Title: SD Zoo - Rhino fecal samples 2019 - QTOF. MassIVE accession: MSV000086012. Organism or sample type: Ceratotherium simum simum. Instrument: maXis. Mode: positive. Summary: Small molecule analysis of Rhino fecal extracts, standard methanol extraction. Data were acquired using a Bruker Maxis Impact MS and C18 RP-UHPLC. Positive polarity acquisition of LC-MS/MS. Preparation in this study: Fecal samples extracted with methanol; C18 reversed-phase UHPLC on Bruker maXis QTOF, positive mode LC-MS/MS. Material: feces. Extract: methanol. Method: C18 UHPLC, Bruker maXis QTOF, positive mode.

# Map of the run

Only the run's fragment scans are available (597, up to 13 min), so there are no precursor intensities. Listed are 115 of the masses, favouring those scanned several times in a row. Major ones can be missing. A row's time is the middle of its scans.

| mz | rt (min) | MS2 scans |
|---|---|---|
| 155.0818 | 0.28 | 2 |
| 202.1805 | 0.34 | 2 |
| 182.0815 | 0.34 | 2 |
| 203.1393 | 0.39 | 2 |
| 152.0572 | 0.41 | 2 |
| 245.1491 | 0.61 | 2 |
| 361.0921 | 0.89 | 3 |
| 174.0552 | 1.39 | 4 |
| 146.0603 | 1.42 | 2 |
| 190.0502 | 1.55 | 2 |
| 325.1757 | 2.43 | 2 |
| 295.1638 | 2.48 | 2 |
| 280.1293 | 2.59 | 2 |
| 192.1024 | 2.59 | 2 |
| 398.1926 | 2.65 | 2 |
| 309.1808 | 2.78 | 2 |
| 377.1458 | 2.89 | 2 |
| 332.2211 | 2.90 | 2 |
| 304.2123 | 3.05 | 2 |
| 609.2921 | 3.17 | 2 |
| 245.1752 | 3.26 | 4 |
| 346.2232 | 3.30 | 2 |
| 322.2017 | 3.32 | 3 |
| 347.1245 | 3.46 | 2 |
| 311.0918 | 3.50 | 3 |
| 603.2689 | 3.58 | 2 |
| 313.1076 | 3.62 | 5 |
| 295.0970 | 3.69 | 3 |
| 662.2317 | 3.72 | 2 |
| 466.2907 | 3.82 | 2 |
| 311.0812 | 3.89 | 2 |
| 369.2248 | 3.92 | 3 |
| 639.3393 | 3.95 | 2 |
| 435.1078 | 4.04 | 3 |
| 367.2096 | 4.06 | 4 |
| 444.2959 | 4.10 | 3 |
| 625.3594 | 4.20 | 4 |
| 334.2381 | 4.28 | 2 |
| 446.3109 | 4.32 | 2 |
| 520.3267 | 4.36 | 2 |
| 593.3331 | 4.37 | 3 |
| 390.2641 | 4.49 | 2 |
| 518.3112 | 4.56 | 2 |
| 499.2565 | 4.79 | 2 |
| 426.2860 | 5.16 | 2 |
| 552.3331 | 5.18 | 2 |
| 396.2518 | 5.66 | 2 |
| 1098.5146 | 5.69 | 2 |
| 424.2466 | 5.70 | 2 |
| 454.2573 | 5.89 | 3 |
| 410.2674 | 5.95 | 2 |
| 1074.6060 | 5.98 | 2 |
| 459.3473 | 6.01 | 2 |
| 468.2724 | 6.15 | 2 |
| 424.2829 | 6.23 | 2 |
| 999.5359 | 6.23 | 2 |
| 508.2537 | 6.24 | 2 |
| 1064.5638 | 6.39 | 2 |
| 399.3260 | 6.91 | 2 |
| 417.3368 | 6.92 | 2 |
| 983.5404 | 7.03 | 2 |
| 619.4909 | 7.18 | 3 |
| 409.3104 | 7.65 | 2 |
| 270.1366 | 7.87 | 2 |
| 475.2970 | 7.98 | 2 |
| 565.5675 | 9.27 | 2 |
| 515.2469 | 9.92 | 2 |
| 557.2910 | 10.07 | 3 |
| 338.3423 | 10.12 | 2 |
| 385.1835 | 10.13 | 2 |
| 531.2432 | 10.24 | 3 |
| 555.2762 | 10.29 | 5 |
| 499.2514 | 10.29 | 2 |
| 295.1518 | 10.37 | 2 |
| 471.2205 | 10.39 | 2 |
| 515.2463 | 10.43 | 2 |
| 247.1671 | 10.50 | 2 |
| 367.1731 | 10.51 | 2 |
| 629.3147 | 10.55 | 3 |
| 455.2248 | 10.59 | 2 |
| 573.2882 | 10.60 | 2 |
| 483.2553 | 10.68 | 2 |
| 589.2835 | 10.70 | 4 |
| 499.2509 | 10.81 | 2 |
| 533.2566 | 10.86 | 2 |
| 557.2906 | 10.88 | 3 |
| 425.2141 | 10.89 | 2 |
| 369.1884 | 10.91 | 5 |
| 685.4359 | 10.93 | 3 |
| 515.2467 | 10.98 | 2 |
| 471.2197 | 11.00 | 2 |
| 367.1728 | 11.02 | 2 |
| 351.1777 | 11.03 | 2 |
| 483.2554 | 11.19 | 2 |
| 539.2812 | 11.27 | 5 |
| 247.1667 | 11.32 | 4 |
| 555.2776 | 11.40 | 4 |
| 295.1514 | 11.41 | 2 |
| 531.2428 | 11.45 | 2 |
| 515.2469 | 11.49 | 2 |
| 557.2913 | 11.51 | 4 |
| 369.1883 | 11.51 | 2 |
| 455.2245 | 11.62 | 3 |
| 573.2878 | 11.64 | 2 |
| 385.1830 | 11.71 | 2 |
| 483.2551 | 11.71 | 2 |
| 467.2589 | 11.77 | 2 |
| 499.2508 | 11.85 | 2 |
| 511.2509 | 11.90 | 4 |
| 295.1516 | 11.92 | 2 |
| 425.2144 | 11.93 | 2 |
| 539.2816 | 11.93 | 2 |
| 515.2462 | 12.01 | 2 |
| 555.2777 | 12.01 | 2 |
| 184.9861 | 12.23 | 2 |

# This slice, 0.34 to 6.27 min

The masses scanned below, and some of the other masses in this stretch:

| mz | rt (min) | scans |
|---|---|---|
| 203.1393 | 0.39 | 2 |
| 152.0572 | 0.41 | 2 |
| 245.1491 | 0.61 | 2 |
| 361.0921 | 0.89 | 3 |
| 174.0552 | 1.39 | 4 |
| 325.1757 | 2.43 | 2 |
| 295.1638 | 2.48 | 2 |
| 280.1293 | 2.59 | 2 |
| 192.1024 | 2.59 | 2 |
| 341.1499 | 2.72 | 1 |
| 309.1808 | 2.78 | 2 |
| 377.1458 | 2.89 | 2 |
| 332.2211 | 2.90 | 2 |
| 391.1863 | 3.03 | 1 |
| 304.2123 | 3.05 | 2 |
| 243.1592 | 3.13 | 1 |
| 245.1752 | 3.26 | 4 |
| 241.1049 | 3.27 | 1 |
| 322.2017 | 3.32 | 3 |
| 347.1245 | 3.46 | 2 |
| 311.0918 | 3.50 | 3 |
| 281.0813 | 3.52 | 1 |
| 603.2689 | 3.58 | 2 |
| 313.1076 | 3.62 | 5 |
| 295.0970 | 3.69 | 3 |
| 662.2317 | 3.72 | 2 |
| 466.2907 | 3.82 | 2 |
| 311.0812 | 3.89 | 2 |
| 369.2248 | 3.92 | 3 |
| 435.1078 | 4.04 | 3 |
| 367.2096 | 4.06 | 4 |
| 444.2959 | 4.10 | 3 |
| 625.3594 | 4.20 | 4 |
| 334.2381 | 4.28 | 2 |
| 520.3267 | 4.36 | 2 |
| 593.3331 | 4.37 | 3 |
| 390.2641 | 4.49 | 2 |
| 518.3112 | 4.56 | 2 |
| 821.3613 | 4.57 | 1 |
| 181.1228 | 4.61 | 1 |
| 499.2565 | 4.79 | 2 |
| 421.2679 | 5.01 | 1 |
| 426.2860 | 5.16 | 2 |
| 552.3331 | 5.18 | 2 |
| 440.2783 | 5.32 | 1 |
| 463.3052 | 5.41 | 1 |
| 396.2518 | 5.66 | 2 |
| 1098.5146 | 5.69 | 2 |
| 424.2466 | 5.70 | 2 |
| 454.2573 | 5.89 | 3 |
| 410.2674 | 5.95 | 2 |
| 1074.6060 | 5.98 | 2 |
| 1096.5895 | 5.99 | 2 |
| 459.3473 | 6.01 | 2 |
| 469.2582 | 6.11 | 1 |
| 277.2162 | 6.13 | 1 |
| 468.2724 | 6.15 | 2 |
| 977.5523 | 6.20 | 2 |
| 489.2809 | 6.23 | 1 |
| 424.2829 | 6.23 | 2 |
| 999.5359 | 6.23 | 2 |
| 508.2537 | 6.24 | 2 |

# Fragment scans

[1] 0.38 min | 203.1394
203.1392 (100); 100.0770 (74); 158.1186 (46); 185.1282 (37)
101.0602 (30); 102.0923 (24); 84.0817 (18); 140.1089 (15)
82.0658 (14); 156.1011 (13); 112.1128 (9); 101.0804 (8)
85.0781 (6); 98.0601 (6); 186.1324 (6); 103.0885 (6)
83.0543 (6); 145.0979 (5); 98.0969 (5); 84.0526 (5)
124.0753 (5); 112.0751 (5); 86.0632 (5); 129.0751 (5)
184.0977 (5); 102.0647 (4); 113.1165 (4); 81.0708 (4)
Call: Ion C9H19N2O3+, likely [M+H]+ of C9H18N2O3; structure open.
Peak formulas, by exact mass: 203.1392 = C9H19N2O3+ precursor | 158.1186 = C8H16NO2+ (CH3NO lost) | 145.0979 = C6H13N2O2+ (C3H6O lost) | 124.0753 = C7H10NO+ | 112.1128 = C7H14N+ (C2H5NO3 lost) | 102.0923 = C5H12NO+ | 101.0602 = C5H9O2+ | 100.0770 = C5H10NO+ | 98.0969 = C6H12N+ | 98.0601 = C5H8NO+ | 84.0817 = C5H10N+ | 82.0658 = C5H8N+ | 81.0708 = C6H9+

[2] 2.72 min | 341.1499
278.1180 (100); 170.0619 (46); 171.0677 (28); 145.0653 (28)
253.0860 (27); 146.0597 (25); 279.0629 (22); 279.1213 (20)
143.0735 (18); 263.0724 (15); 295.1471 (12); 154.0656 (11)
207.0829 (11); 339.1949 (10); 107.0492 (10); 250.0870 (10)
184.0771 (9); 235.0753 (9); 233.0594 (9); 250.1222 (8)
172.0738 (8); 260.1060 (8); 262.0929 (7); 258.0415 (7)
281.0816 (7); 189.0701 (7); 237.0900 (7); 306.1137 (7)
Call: Composition C19H21N2O4+; not identified further.
Peak formulas, by exact mass: 306.1137 = C19H16NO3+ (H2O + NH3 lost) | 281.0816 = C17H13O4+ (C2H8N2 lost) | 278.1180 = C18H16NO2+ (CH5NO2 lost) | 263.0724 = C17H11O3+ | 250.0870 = C16H12NO2+ (C3H9NO2 lost) | 189.0701 = C15H9+ | 184.0771 = C12H10NO+ | 170.0619 = C11H8NO+ | 154.0656 = C11H8N+ | 145.0653 = C10H9O+ | 143.0735 = C10H9N+• | 107.0492 = C7H7O+

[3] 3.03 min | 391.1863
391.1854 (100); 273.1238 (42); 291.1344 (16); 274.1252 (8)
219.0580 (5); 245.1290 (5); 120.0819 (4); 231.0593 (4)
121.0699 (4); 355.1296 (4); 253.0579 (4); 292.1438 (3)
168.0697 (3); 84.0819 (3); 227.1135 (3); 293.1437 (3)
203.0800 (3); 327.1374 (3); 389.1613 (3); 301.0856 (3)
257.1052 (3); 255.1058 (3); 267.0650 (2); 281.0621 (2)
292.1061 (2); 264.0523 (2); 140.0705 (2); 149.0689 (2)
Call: Losses from the precursor: C6H10O4 to 245.1290. Low-mass fragments fit 120.0819 C8H10N+. Formula: undetermined. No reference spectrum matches.

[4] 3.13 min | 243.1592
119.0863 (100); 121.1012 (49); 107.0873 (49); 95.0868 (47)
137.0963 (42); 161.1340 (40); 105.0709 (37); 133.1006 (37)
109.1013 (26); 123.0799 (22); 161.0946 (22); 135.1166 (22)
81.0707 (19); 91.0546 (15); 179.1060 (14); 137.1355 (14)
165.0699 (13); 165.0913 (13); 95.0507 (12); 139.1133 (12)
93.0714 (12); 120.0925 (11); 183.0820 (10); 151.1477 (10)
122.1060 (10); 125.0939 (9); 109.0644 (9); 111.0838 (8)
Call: Composition C13H23O4+; not identified further.
Peak formulas, by exact mass: 165.0913 = C10H13O2+ | 161.1340 = C12H17+ | 139.1133 = C9H15O+ | 137.0963 = C9H13O+ | 135.1166 = C10H15+ | 121.1012 = C9H13+ | 119.0863 = C9H11+ | 109.1013 = C8H13+ | 109.0644 = C7H9O+ | 105.0709 = C8H9+ | 95.0868 = C7H11+ | 91.0546 = C7H7+ | 81.0707 = C6H9+

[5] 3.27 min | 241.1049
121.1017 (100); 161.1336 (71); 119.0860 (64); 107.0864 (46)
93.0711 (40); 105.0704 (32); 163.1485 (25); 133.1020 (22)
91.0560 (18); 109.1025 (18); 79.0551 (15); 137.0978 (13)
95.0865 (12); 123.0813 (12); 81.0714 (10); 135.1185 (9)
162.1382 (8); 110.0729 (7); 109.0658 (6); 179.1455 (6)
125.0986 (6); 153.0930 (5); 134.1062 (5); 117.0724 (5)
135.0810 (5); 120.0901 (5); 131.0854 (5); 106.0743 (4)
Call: Formula candidates: C16H17S+ 0.56. Under C16H17S+: fragment formulas: 133.1020 C10H13+, 131.0854 C10H11+, 121.1017 C9H13+, 119.0860 C9H11+, 109.1025 C8H13+, 107.0864 C8H11+, 105.0704 C8H9+, 95.0865 C7H11+, 93.0711 C7H9+, 79.0551 C6H7+. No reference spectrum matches.

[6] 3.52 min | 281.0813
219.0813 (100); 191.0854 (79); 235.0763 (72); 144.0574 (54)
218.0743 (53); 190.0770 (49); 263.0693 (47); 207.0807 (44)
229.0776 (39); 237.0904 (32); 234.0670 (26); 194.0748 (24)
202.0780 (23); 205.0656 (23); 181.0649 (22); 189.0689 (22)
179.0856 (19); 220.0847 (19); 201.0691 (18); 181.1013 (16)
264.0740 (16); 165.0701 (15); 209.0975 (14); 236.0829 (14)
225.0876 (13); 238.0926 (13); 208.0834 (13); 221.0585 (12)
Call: Ion C17H13O4+, likely [M+H]+ of C17H12O4; structure open. Likely class: Naphthalenes.
Peak formulas, by exact mass: 235.0763 = C16H11O2+ (CH2O2 lost) | 219.0813 = C16H11O+ (CH2O3 lost) | 218.0743 = C16H10O+• | 209.0975 = C15H13O+ (C2O3 lost) | 207.0807 = C15H11O+ (C2H2O3 lost) | 205.0656 = C15H9O+ (C2H4O3 lost) | 202.0780 = C16H10+• | 181.1013 = C14H13+ (C3O4 lost) | 181.0649 = C13H9O+ | 179.0856 = C14H11+ | 165.0701 = C13H9+ | 144.0574 = C10H8O+•

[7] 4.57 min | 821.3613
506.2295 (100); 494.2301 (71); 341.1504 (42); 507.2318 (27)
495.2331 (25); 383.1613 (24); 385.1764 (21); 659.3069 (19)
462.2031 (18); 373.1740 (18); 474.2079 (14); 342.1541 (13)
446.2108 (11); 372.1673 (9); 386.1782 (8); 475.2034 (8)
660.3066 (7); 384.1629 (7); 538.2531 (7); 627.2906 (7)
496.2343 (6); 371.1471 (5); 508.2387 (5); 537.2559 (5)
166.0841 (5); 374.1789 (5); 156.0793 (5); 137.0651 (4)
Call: Ion C42H53N4O13+, likely [M+H]+ of C42H52N4O13; structure open. Likely class: Tetrapyrroles and derivatives.
Peak formulas, by exact mass: 660.3066 = C34H46NO12+ | 659.3069 = C33H45N3O11+• | 538.2531 = C23H40NO13+ | 537.2559 = C24H41O13+ | 506.2295 = C28H32N3O6+ | 494.2301 = C27H32N3O6+ | 475.2034 = C31H27N2O3+ | 474.2079 = C32H28NO3+ | 462.2031 = C26H28N3O5+ | 446.2108 = C26H28N3O4+ | 385.1764 = C21H25N2O5+ | 383.1613 = C21H23N2O5+ | 373.1740 = C15H25N4O7+ | 372.1673 = C17H26NO8+ | 371.1471 = C16H23N2O8+ | 341.1504 = C19H21N2O4+
Ranked candidates for C42H52N4O13 [M+H]+: C=CC1=C(C)C(CC2=NC(=C3c4[nH]c(Cc5[nH]c(C=O)c(C)c5CCOC5OC(CO)C(O)C(O)C5O)c(C)c4C(=O)C3C(=O)OC)C(CCC(=O)OC)C2C)NC1=O (in silico): 11% | not listed: 89%

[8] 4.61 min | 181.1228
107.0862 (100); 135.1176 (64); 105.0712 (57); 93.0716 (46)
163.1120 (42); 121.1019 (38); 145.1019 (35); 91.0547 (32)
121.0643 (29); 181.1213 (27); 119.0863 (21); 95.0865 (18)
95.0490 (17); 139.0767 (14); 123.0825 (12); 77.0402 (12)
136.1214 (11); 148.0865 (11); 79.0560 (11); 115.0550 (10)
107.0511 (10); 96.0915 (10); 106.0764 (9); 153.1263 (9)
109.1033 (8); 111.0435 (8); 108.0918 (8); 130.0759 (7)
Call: Ion C11H17O2+, likely [M+H]+ of C11H16O2; structure open.
Peak formulas, by exact mass: 181.1213 = C11H17O2+ precursor | 163.1120 = C11H15O+ (H2O lost) | 145.1019 = C11H13+ (2 H2O lost) | 139.0767 = C8H11O2+ (C3H6 lost) | 135.1176 = C10H15+ (CH2O2 lost) | 121.1019 = C9H13+ (C2H4O2 lost) | 119.0863 = C9H11+ (C2H6O2 lost) | 115.0550 = C9H7+ | 107.0862 = C8H11+ (C3H6O2 lost) | 105.0712 = C8H9+ (C3H8O2 lost) | 95.0865 = C7H11+ (C4H6O2 lost) | 95.0490 = C6H7O+ (C5H10O lost) | 91.0547 = C7H7+ (C4H10O2 lost)
Ranked candidates for C11H16O2 [M+H]+: Dihydroactinidiolide, CC1(C)CCCC2(C)OC(=O)C=C12: 14% | not listed: 86%

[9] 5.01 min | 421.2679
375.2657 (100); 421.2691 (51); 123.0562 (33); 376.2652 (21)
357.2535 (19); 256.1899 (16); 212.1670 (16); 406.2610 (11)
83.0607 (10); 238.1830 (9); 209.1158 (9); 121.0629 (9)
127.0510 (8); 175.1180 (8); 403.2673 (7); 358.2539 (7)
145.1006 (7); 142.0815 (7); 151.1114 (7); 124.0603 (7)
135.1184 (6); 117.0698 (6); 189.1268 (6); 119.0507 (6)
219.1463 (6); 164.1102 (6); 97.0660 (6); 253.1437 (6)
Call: Losses from the precursor: CH2O2 + H2O to 357.2535. Low-mass fragments fit 127.0510 C5H7N2O2+, 123.0562 C6H7N2O+, 83.0607 C4H7N2+. Formula: undetermined. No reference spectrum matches.

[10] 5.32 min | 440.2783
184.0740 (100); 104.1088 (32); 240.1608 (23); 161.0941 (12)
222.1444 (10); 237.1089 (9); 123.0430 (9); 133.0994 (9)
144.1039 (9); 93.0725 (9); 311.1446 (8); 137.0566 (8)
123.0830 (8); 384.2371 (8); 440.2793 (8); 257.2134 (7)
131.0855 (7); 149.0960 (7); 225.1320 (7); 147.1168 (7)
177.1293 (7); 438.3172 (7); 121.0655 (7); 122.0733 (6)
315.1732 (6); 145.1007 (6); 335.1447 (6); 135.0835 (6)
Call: LPC 12:0, C20H42NO7P, [M+H]+; lysophosphatidylcholine by its class-specific fragments.
Peak formulas, by exact mass: 440.2793 = C20H43NO7P+ precursor | 257.2134 = C15H29O3+ | 240.1608 = C13H22NO3+ | 184.0740 = C5H15NO4P+ | 177.1293 = C12H17O+ | 149.0960 = C10H13O+ | 147.1168 = C11H15+ | 131.0855 = C10H11+ | 121.0655 = C8H9O+

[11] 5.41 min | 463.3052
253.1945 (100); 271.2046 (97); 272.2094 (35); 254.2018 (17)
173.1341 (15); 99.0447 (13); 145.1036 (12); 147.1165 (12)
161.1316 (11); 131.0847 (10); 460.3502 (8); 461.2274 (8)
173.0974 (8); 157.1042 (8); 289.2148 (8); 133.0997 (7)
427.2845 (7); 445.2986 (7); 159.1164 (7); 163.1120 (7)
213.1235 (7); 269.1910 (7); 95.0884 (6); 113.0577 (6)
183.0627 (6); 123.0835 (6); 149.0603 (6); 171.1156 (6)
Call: Ion C27H43O6+, likely [M+H]+ of C27H42O6; structure open.

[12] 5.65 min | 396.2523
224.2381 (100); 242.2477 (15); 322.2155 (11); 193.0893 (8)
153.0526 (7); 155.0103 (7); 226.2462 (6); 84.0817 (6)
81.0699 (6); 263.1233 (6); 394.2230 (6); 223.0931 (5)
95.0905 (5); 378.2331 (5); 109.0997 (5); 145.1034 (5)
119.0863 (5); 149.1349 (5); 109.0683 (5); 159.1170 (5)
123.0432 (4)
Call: Ion formula probably C18H39NO6P+. This scan alone may not settle the call.
Peak formulas, by exact mass: 322.2155 = C15H33NO4P+ (C3H6O2 lost) | 224.2381 = C15H30N+ | 159.1170 = C12H15+ | 155.0103 = C3H8O5P+ | 119.0863 = C9H11+ | 84.0817 = C5H10N+ | 81.0699 = C6H9+

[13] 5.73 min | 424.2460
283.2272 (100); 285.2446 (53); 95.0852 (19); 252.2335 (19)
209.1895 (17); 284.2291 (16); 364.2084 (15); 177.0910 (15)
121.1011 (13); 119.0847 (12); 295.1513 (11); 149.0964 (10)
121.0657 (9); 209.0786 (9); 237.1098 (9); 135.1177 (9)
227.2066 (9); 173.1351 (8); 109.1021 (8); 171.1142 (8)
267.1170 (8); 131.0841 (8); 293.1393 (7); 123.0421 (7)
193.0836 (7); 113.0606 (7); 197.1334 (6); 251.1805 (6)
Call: LPE 14:1, C19H38NO7P, [M+H]+; lysophosphatidylethanolamine by its class-specific fragments.
Peak formulas, by exact mass: 285.2446 = C17H33O3+ | 283.2272 = C17H31O3+ | 252.2335 = C16H30NO+ | 197.1334 = C15H17+ | 177.0910 = C11H13O2+ | 149.0964 = C10H13O+ | 135.1177 = C10H15+ | 121.1011 = C9H13+ | 121.0657 = C8H9O+ | 113.0606 = C6H9O2+ | 109.1021 = C8H13+ | 95.0852 = C7H11+

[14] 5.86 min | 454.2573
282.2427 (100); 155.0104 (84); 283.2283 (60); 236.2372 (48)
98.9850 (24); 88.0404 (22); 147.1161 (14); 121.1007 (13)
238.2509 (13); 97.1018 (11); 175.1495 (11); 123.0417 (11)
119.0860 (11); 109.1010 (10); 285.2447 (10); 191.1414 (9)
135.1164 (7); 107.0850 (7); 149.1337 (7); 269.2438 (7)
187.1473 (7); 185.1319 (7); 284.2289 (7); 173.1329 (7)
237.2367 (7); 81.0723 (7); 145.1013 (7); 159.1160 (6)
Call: Ion formula probably C20H41NO8P+.
Peak formulas, by exact mass: 285.2447 = C17H33O3+ | 283.2283 = C17H31O3+ | 175.1495 = C13H19+ | 173.1329 = C13H17+ | 155.0104 = C3H8O5P+ | 149.1337 = C11H17+ | 145.1013 = C11H13+ | 119.0860 = C9H11+ | 109.1010 = C8H13+ | 98.9850 = H4O4P+ | 97.1018 = C7H13+ | 88.0404 = C3H6NO2+

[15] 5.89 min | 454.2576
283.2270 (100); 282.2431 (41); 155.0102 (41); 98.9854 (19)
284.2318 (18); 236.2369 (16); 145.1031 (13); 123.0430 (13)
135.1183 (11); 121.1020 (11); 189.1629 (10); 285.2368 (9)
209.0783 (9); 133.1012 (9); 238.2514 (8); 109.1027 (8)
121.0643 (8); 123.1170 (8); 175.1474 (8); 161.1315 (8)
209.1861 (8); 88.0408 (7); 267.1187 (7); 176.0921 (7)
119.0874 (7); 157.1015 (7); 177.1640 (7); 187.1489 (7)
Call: Ion formula probably C20H41NO8P+. This scan alone may not settle the call.

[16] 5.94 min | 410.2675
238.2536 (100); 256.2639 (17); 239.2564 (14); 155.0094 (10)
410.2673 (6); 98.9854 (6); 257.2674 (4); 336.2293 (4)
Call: Ion C19H41NO6P+, likely [M+H]+ of C19H40NO6P; structure open. This scan alone may not settle the call.
Peak formulas, by exact mass: 410.2673 = C19H41NO6P+ precursor | 256.2639 = C16H34NO+ | 238.2536 = C16H32N+ | 98.9854 = H4O4P+

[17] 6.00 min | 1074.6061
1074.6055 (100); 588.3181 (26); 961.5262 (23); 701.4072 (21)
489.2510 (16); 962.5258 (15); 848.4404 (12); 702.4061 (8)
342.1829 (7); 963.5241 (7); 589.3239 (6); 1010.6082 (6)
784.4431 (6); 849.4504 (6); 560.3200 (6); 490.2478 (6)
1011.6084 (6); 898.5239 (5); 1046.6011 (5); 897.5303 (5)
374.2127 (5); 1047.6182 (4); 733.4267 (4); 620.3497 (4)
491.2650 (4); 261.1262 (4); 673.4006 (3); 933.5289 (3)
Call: Ion C56H84N9O10S+, likely [M+H]+ of C56H83N9O10S; structure open. Likely class: Carboxylic acids and derivatives.
Peak formulas, by exact mass: 1074.6055 = C56H84N9O10S+ precursor | 1011.6084 = C56H81N7O10+• | 963.5241 = C53H71N8O7S+ | 962.5258 = C54H72N7O7S+ | 961.5262 = C50H73N8O9S+
Ranked candidates for C56H83N9O10S [M+H]+: CCC(C)C1N=C(O)C(CC(C)C)N=C(O)C(CC[S+](C)[O-])N=C(O)C(C(C)CC)N=C(O)C(C(C)C)N=C(O)C(Cc2ccccc2)N=C(O)C(Cc2ccccc2)N=C(O)C2CCCN2C(=O)C2CCCN2C1=O: 49% | Cyclolinopeptide C, CCC(C)C1NC(=O)C(CC[S+](C)[O-])NC(=O)C(C(C)CC)NC(=O)C(C(C)C)NC(=O)C(Cc2ccccc2)NC(=O)C(Cc2ccccc2)NC(=O)C2CCCN2C(=O)C2CCCN2C(=O)C(C(C)CC)NC1=O: 18% | not listed: 33%

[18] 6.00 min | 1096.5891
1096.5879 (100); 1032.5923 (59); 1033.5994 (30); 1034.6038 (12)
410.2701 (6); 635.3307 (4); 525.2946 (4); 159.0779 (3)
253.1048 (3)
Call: Elutes with scan 17, and the two masses fit one molecule, C56H83N9O10S, as [M+H]+ there and [M+Na]+ here. Tentatively CCC(C)C1N=C(O)C(CC(C)C)N=C(O)C(CC[S+](C)[O-])N=C(O)C(C(C)CC)N=C(O)C(C(C)C)N=C(O)C(Cc2ccccc2)N=C(O)C(Cc2ccccc2)N=C(O)C2CCCN2C(=O)C2CCCN2C1=O or a related isomer (C56H83N9O10S, [M+Na]+). Likely class: Carboxylic acids and derivatives.
Peak formulas, by exact mass: 1096.5879 = C56H83N9NaO10S+ precursor | 159.0779 = C6H11N2O3+
Ranked candidates for C56H83N9O10S [M+Na]+: CCC(C)C1N=C(O)C(CC(C)C)N=C(O)C(CC[S+](C)[O-])N=C(O)C(C(C)CC)N=C(O)C(C(C)C)N=C(O)C(Cc2ccccc2)N=C(O)C(Cc2ccccc2)N=C(O)C2CCCN2C(=O)C2CCCN2C1=O: 26% | Cyclolinopeptide C, CCC(C)C1NC(=O)C(CC[S+](C)[O-])NC(=O)C(C(C)CC)NC(=O)C(C(C)C)NC(=O)C(Cc2ccccc2)NC(=O)C(Cc2ccccc2)NC(=O)C2CCCN2C(=O)C2CCCN2C(=O)C(C(C)CC)NC1=O: 14% | not listed: 60%

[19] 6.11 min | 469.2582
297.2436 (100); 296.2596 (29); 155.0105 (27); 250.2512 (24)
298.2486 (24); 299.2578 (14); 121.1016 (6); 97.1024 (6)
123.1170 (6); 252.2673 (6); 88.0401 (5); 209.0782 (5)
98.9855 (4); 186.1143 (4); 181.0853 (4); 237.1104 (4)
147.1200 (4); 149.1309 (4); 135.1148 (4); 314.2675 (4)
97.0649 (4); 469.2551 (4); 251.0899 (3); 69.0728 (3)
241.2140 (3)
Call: Ion C21H42O9P+, likely [M+H]+ of C21H41O9P; structure open.
Peak formulas, by exact mass: 469.2551 = C21H42O9P+ precursor | 297.2436 = C18H33O3+ | 155.0105 = C3H8O5P+ | 123.1170 = C9H15+ | 121.1016 = C9H13+ | 98.9855 = H4O4P+ | 97.1024 = C7H13+

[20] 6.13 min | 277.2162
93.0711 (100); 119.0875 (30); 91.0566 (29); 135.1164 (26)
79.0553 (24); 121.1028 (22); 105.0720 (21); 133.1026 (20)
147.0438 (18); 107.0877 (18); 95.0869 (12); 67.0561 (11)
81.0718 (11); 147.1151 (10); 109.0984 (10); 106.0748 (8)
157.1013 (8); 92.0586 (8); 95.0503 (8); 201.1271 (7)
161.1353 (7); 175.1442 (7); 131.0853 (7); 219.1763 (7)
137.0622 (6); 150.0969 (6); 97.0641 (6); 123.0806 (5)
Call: Composition C18H29O2+; not identified further.
Peak formulas, by exact mass: 219.1763 = C15H23O+ (C3H6O lost) | 133.1026 = C10H13+ | 131.0853 = C10H11+ | 123.0806 = C8H11O+ | 121.1028 = C9H13+ | 95.0869 = C7H11+ | 95.0503 = C6H7O+ | 93.0711 = C7H9+ | 79.0553 = C6H7+

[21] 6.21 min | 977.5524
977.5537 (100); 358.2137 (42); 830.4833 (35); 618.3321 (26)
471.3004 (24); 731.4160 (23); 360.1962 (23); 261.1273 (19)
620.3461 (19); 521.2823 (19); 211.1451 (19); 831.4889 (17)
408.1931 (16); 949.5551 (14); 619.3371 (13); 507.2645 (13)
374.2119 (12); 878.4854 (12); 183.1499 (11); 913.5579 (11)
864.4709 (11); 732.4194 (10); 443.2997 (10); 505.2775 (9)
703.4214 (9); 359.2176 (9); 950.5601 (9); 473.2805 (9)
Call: Tentatively Cyclolinopeptide E, CCC(C)C1NC(=O)C(Cc2ccccc2)NC(=O)C(C(C)CC)NC(=O)C2CCCN2C(=O)C(Cc2ccccc2)NC(=O)C(C(C)C)NC(=O)C(C(C)CC)NC(=O)C(CC[S+](C)[O-])NC1=O or a related isomer (C51H76N8O9S, [M+H]+).
Peak formulas, by exact mass: 977.5537 = C51H77N8O9S+ precursor | 913.5579 = C50H73N8O8+ (CH4OS lost) | 864.4709 = C45H66N7O8S+ | 183.1499 = C10H19N2O+

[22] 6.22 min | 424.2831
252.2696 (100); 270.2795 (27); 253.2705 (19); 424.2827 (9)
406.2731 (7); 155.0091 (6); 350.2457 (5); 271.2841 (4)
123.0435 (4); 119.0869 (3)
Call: Ion C20H43NO6P+, likely [M+H]+ of C20H42NO6P; structure open. Likely class: Glycerophospholipids.
Peak formulas, by exact mass: 424.2827 = C20H43NO6P+ precursor | 406.2731 = C20H41NO5P+ (H2O lost) | 252.2696 = C17H34N+

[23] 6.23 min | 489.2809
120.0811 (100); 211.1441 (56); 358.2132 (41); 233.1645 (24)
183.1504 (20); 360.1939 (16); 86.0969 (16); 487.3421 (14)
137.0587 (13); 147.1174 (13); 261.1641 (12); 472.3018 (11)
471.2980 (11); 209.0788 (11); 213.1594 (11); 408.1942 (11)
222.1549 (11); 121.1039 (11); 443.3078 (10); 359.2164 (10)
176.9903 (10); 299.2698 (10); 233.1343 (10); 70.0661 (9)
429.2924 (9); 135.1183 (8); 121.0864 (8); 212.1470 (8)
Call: Low-mass fragments fit 147.1174 C11H15+, 120.0811 C8H10N+, 86.0969 C5H12N+, 70.0661 C4H8N+. Formula: undetermined. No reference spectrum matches.

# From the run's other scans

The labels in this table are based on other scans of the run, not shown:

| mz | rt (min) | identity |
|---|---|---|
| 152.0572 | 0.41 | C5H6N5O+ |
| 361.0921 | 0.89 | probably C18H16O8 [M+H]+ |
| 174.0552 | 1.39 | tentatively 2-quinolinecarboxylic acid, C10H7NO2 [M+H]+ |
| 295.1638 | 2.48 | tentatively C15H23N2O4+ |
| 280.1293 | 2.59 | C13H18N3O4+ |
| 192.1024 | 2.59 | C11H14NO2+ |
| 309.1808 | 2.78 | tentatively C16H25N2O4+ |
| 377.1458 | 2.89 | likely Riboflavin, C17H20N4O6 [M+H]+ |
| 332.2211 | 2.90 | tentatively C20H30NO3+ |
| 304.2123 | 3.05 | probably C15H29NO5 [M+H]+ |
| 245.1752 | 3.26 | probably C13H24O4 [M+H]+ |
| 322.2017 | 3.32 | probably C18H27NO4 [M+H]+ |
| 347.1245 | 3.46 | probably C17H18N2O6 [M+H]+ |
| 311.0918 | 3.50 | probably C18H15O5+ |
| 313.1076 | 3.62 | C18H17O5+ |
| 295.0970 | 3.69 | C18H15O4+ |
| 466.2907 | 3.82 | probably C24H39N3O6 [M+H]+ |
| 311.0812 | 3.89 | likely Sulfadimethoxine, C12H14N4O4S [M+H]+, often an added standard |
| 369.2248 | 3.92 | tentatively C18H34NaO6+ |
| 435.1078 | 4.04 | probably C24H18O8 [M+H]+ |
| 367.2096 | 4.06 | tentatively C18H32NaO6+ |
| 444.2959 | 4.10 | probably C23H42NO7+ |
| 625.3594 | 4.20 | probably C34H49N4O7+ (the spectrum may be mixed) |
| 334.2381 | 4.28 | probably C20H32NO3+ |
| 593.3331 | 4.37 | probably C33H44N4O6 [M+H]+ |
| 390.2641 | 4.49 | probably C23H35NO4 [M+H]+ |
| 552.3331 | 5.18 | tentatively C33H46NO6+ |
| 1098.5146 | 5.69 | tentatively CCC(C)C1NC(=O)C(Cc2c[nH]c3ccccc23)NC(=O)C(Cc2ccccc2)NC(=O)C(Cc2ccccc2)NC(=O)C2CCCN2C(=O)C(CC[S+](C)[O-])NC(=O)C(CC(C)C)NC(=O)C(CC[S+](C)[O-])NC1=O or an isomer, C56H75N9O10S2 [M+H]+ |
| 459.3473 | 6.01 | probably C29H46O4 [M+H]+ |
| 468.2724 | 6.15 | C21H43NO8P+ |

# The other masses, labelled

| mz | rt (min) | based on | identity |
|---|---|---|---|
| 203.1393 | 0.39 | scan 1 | probably C9H18N2O3 [M+H]+ |
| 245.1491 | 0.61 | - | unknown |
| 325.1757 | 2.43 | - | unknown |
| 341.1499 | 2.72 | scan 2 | C19H21N2O4+ |
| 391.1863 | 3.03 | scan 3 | unknown |
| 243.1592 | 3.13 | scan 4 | C13H23O4+ |
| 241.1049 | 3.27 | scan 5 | unknown |
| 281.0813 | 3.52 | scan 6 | probably C17H12O4 [M+H]+ |
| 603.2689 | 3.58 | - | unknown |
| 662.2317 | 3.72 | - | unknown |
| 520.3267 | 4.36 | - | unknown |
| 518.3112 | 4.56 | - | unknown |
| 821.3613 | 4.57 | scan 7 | probably C42H52N4O13 [M+H]+ |
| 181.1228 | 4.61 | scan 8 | probably C11H16O2 [M+H]+ |
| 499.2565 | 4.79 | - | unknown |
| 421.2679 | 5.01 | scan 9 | unknown |
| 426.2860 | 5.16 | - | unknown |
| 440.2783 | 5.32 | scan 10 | LPC 12:0, C20H42NO7P [M+H]+ |
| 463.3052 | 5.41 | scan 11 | probably C27H42O6 [M+H]+ |
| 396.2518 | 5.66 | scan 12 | tentatively C18H39NO6P+ |
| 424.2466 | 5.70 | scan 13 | LPE 14:1, C19H38NO7P [M+H]+ |
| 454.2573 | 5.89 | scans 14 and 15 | tentatively C20H41NO8P+ |
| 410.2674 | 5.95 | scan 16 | probably C19H40NO6P [M+H]+ |
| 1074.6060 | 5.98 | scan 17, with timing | probably [M+H]+ of the molecule that gives 1096.5895 (C56H83N9O10S) |
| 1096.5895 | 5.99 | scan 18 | tentatively CCC(C)C1N=C(O)C(CC(C)C)N=C(O)C(CC[S+](C)[O-])N=C(O)C(C(C)CC)N=C(O)C(C(C)C)N=C(O)C(Cc2ccccc2)N=C(O)C(Cc2ccccc2)N=C(O)C2CCCN2C(=O)C2CCCN2C1=O or an isomer, C56H83N9O10S [M+Na]+ |
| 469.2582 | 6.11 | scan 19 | probably C21H41O9P [M+H]+ |
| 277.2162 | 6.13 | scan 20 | C18H29O2+ |
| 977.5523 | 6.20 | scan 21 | tentatively Cyclolinopeptide E or an isomer, C51H76N8O9S [M+H]+ |
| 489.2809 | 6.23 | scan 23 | unknown |
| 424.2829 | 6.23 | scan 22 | probably C20H42NO6P [M+H]+ |
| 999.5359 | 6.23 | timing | probably [M+Na]+ of the molecule that gives 977.5523 (tentatively Cyclolinopeptide E or an isomer) |
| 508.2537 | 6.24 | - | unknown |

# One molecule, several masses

- At 5.99 min, 2 masses probably come from one molecule, tentatively CCC(C)C1N=C(O)C(CC(C)C)N=C(O)C(CC[S+](C)[O-])N=C(O)C(C(C)CC)N=C(O)C(C(C)C)N=C(O)C(Cc2ccccc2)N=C(O)C(Cc2ccccc2)N=C(O)C2CCCN2C(=O)C2CCCN2C1=O or an isomer (C56H83N9O10S): 1096.5895 [M+Na]+ and 1074.6060 [M+H]+.
- At 6.20 min, 2 masses probably come from one molecule, tentatively Cyclolinopeptide E or an isomer (C51H76N8O9S): 977.5523 [M+H]+ and 999.5359 [M+Na]+.